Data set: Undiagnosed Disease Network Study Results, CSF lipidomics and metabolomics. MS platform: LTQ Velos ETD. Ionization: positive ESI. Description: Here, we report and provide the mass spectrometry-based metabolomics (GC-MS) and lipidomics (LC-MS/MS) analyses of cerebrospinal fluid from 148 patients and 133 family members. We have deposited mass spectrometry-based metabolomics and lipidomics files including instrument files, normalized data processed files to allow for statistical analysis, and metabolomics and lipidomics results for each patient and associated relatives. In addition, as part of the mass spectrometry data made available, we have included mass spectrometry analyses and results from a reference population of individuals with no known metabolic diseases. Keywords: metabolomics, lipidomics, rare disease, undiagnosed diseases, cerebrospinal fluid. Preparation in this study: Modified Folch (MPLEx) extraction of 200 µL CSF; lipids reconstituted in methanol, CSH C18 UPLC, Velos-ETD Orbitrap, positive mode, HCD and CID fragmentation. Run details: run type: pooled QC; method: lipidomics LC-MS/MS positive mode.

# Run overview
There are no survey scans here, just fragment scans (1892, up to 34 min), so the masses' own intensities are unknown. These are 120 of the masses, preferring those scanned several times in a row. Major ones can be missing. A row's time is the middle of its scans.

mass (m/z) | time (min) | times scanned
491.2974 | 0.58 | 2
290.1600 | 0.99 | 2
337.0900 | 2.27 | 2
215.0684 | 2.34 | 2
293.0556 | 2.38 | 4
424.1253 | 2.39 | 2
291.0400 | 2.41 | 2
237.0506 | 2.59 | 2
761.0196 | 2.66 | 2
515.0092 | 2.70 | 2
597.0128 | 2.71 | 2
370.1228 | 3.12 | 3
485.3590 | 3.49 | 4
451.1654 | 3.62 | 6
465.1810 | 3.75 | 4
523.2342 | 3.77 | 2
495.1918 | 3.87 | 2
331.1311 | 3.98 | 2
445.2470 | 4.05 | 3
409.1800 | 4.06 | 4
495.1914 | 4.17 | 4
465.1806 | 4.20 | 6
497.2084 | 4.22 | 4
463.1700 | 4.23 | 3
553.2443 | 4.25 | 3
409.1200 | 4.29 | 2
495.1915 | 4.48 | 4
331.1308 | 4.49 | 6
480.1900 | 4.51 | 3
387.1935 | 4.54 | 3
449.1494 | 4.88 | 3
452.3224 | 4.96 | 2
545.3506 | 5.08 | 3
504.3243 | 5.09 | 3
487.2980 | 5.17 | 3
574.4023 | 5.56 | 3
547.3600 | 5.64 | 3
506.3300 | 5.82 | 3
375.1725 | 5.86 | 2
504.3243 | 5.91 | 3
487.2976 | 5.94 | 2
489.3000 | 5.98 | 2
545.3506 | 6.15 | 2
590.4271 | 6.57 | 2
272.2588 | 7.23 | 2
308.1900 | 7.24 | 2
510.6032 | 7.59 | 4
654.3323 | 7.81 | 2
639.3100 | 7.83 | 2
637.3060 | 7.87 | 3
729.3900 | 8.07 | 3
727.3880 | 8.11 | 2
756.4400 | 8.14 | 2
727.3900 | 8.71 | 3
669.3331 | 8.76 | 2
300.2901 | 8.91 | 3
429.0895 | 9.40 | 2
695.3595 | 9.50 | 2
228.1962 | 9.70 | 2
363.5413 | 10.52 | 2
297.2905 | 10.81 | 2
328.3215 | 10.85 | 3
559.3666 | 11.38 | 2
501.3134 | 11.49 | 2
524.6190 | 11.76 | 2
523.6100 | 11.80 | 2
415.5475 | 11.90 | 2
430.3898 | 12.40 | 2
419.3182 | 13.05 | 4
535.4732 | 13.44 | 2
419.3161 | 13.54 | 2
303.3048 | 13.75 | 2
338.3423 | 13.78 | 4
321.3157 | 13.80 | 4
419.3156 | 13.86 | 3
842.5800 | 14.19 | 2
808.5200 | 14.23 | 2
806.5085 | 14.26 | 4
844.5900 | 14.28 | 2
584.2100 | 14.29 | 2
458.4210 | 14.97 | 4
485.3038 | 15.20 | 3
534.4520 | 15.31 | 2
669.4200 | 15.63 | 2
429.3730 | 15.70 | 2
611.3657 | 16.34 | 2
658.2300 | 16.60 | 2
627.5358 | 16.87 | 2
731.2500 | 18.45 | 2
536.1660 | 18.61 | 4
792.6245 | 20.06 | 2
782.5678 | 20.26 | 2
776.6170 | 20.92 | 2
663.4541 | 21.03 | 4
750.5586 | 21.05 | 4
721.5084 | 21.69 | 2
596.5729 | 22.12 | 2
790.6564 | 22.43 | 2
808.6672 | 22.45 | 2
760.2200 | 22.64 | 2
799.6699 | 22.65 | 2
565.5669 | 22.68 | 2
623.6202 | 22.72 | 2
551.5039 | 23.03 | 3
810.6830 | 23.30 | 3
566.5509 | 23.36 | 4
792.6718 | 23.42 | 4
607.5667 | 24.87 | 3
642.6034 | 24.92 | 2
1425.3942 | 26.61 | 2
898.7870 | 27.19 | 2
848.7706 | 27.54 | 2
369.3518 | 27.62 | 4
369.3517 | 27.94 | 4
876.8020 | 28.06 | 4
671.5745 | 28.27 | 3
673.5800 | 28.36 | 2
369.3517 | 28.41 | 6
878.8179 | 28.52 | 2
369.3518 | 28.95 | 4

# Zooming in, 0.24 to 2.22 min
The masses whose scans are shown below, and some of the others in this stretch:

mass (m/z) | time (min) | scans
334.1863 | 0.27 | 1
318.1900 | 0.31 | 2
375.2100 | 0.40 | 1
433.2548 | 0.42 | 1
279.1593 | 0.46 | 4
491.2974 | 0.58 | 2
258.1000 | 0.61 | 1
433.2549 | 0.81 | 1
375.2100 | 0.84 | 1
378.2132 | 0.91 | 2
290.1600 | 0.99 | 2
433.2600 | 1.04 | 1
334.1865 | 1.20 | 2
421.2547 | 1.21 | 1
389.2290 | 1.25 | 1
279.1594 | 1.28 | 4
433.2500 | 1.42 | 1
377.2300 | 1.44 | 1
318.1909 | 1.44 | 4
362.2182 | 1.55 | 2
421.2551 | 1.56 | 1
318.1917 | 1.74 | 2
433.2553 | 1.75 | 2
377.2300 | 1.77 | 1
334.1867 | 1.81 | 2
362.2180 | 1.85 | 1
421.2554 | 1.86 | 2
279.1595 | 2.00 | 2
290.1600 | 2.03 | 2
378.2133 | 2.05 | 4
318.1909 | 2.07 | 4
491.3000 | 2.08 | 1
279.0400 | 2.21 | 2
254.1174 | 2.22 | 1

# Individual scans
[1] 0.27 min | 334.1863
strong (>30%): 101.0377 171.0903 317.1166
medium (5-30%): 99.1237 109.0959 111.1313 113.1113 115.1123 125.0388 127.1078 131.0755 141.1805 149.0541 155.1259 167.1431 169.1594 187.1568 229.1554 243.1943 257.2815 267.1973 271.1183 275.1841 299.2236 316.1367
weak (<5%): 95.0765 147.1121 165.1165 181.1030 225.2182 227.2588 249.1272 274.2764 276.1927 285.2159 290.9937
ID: By mass alone: 169.1594 C11H21O+, 167.1431 C11H19O+, 115.1123 C7H15O+.

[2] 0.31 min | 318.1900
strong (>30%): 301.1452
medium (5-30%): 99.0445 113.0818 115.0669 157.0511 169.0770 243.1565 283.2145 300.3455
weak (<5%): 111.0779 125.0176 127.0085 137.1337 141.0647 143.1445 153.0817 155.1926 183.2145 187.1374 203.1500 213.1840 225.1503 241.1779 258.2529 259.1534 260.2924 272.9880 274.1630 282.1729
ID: Composition C15H28NO6+; not identified further. A better scan would help confirm this. Some main peaks are unassigned, so the spectrum may be mixed.

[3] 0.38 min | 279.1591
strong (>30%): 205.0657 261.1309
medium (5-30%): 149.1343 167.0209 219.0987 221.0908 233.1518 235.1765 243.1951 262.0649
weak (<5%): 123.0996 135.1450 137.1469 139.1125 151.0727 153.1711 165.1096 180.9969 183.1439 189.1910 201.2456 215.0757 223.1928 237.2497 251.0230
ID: Composition C16H23O4+; not identified further. A better scan would help confirm this. Some main peaks are unassigned, so the spectrum may be mixed.

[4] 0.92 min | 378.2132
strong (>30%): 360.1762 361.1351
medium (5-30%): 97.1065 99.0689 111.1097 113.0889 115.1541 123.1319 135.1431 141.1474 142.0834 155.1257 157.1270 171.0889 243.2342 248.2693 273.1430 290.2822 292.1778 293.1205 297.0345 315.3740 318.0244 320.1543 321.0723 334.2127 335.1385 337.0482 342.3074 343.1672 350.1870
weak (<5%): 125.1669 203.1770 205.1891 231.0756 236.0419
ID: Composition C17H32NO8+; not identified further. A better scan would help confirm this.

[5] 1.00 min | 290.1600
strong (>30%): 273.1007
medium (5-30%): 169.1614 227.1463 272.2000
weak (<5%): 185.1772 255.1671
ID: Composition C13H24NO6+; not identified further. A better scan would help confirm this. Some main peaks are unassigned, so the spectrum may be mixed.

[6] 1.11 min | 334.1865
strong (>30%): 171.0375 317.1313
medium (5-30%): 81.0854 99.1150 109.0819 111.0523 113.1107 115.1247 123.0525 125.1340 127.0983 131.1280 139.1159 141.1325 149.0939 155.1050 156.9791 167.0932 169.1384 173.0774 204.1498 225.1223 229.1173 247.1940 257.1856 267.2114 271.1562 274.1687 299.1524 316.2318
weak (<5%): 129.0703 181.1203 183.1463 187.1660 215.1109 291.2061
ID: By mass alone: 167.0932 C7H11N4O+, 127.0983 C5H11N4+.

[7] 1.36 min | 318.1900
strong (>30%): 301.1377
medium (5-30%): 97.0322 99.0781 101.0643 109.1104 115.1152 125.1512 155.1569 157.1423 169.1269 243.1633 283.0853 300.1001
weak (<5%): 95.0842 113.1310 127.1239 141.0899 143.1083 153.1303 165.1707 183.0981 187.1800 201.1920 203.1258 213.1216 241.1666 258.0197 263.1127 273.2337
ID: Composition C15H28NO6+; not identified further. A better scan would help confirm this. Some main peaks are unassigned, so the spectrum may be mixed.

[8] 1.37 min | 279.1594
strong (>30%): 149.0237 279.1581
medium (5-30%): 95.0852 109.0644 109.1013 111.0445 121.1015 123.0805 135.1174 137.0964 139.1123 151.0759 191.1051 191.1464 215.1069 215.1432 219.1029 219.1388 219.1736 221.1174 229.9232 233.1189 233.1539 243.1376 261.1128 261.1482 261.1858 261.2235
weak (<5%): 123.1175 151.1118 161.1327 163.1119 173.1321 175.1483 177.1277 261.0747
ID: C16H23O4+; most likely C16H22O4 as [M+H]+. No structure assigned. (p = 0.99).
Chance of each structure for C16H22O4 [M+H]+:
- Dibutyl phthalate, CCCCOC(=O)c1ccccc1C(=O)OCCCC: 14%
- not listed: 86%
Peak formulas, by exact mass:
- m/z 95.0852 C7H11+
- m/z 109.0644 C7H9O+
- m/z 109.1013 C8H13+
- m/z 111.0445 C6H7O2+
- m/z 121.1015 C9H13+
- m/z 123.0805 C8H11O+
- m/z 123.1175 C9H15+
- m/z 135.1174 C10H15+
- m/z 137.0964 C9H13O+
- m/z 139.1123 C9H15O+
- m/z 149.0237 C8H5O3+
- m/z 151.0759 C9H11O2+
- m/z 151.1118 C10H15O+
- m/z 161.1327 C12H17+
- m/z 163.1119 C11H15O+
- m/z 173.1321 C13H17+
- m/z 175.1483 C13H19+
- m/z 177.1277 C12H17O+
- m/z 215.1069 C14H15O2+
- m/z 215.1432 C15H19O+
- m/z 219.1029 C13H15O3+
- m/z 219.1388 C14H19O2+
- m/z 221.1174 C13H17O3+
- m/z 233.1539 C15H21O2+
- m/z 243.1376 C16H19O2+
- m/z 261.1482 C16H21O3+
- m/z 279.1581 C16H23O4+ precursor

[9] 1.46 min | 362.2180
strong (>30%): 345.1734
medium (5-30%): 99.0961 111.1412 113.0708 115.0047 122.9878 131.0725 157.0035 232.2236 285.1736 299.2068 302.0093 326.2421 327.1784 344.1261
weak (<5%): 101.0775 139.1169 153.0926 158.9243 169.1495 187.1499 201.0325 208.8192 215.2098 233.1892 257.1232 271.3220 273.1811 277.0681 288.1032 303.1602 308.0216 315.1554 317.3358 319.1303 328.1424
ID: Composition C17H32NO7+; not identified further. A better scan would help confirm this. Some main peaks are unassigned, so the spectrum may be mixed.

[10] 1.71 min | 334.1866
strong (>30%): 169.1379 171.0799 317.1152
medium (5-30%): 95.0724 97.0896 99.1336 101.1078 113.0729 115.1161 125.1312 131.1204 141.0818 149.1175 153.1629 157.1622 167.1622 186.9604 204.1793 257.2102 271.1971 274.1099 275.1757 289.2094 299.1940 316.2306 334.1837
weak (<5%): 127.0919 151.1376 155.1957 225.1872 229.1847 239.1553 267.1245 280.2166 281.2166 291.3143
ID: By mass alone: 149.1175 C7H17O3+, 101.1078 C5H13N2+.

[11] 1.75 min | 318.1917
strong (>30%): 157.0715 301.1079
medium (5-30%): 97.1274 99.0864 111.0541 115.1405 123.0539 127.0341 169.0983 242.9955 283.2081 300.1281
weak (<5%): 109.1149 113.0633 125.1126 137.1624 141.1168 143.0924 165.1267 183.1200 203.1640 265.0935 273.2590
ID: Composition C15H28NO6+; not identified further. A better scan would help confirm this. Some main peaks are unassigned, so the spectrum may be mixed.

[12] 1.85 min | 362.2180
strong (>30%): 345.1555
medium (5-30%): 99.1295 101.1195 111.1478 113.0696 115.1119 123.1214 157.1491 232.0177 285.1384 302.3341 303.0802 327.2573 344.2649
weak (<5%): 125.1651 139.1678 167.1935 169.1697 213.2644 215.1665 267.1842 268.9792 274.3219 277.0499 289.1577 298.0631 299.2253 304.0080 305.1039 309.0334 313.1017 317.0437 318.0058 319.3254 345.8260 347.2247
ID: Best ion formula, uncertain: C17H32NO7+. A better scan would help confirm this. Some main peaks are unassigned, so the spectrum may be mixed.

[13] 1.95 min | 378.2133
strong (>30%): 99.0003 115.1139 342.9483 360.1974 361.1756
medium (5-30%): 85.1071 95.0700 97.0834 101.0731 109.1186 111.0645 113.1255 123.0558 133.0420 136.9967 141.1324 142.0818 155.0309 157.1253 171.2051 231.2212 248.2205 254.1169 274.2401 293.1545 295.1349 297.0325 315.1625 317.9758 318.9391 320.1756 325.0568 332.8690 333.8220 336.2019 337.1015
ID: Best ion formula, uncertain: C17H32NO8+. A better scan would help confirm this.

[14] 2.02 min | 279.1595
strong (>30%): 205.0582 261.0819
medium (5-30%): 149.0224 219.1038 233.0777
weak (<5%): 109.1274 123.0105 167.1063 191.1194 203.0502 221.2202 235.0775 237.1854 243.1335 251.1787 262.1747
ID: Composition C16H23O4+; not identified further. A better scan would help confirm this. Some main peaks are unassigned, so the spectrum may be mixed.

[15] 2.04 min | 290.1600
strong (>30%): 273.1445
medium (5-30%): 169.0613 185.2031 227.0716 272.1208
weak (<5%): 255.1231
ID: Composition C13H24NO6+; not identified further. A better scan would help confirm this. Some main peaks are unassigned, so the spectrum may be mixed.

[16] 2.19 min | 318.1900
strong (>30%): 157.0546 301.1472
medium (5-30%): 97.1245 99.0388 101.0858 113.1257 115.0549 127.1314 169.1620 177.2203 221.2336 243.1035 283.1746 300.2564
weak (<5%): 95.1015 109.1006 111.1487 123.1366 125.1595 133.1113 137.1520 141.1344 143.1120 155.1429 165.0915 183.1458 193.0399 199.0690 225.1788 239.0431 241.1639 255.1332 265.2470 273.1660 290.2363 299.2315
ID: Composition C15H28NO6+; not identified further. A better scan would help confirm this. Some main peaks are unassigned, so the spectrum may be mixed.

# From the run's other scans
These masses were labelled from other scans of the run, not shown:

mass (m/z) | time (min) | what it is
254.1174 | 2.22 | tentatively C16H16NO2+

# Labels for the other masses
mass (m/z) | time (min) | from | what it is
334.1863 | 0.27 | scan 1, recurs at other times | unassigned (perhaps background, or a peak's tail)
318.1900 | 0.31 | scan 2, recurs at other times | probably C15H28NO6+ (the spectrum may be mixed) (perhaps background, or a peak's tail)
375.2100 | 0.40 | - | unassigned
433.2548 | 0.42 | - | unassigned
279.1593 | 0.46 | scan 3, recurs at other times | probably C16H23O4+ (the spectrum may be mixed) (perhaps background, or a peak's tail)
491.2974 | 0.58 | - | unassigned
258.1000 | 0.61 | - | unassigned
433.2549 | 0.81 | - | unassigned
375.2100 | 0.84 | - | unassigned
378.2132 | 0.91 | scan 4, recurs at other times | probably C17H32NO8+ (perhaps background, or a peak's tail)
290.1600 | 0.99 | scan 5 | probably C13H24NO6+ (the spectrum may be mixed)
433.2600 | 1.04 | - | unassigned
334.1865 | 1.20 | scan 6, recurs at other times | unassigned (perhaps background, or a peak's tail)
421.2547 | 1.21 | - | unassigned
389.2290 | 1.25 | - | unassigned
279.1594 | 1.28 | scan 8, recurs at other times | probably C16H22O4 [M+H]+ (perhaps background, or a peak's tail)
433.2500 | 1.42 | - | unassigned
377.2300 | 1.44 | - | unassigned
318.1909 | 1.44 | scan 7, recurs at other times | probably C15H28NO6+ (the spectrum may be mixed) (perhaps background, or a peak's tail)
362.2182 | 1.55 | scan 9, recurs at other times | probably C17H32NO7+ (the spectrum may be mixed) (perhaps background, or a peak's tail)
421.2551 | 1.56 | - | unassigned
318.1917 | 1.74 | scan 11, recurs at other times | probably C15H28NO6+ (the spectrum may be mixed) (perhaps background, or a peak's tail)
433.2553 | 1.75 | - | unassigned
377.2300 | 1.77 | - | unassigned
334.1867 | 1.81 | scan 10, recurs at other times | unassigned (perhaps background, or a peak's tail)
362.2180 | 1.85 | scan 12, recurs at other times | tentatively C17H32NO7+ (the spectrum may be mixed) (perhaps background, or a peak's tail)
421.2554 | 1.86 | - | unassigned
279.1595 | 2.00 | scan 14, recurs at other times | probably C16H23O4+ (the spectrum may be mixed) (perhaps background, or a peak's tail)
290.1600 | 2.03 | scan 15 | probably C13H24NO6+ (the spectrum may be mixed)
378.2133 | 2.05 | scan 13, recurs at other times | tentatively C17H32NO8+ (perhaps background, or a peak's tail)
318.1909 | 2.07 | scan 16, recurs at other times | probably C15H28NO6+ (the spectrum may be mixed) (perhaps background, or a peak's tail)
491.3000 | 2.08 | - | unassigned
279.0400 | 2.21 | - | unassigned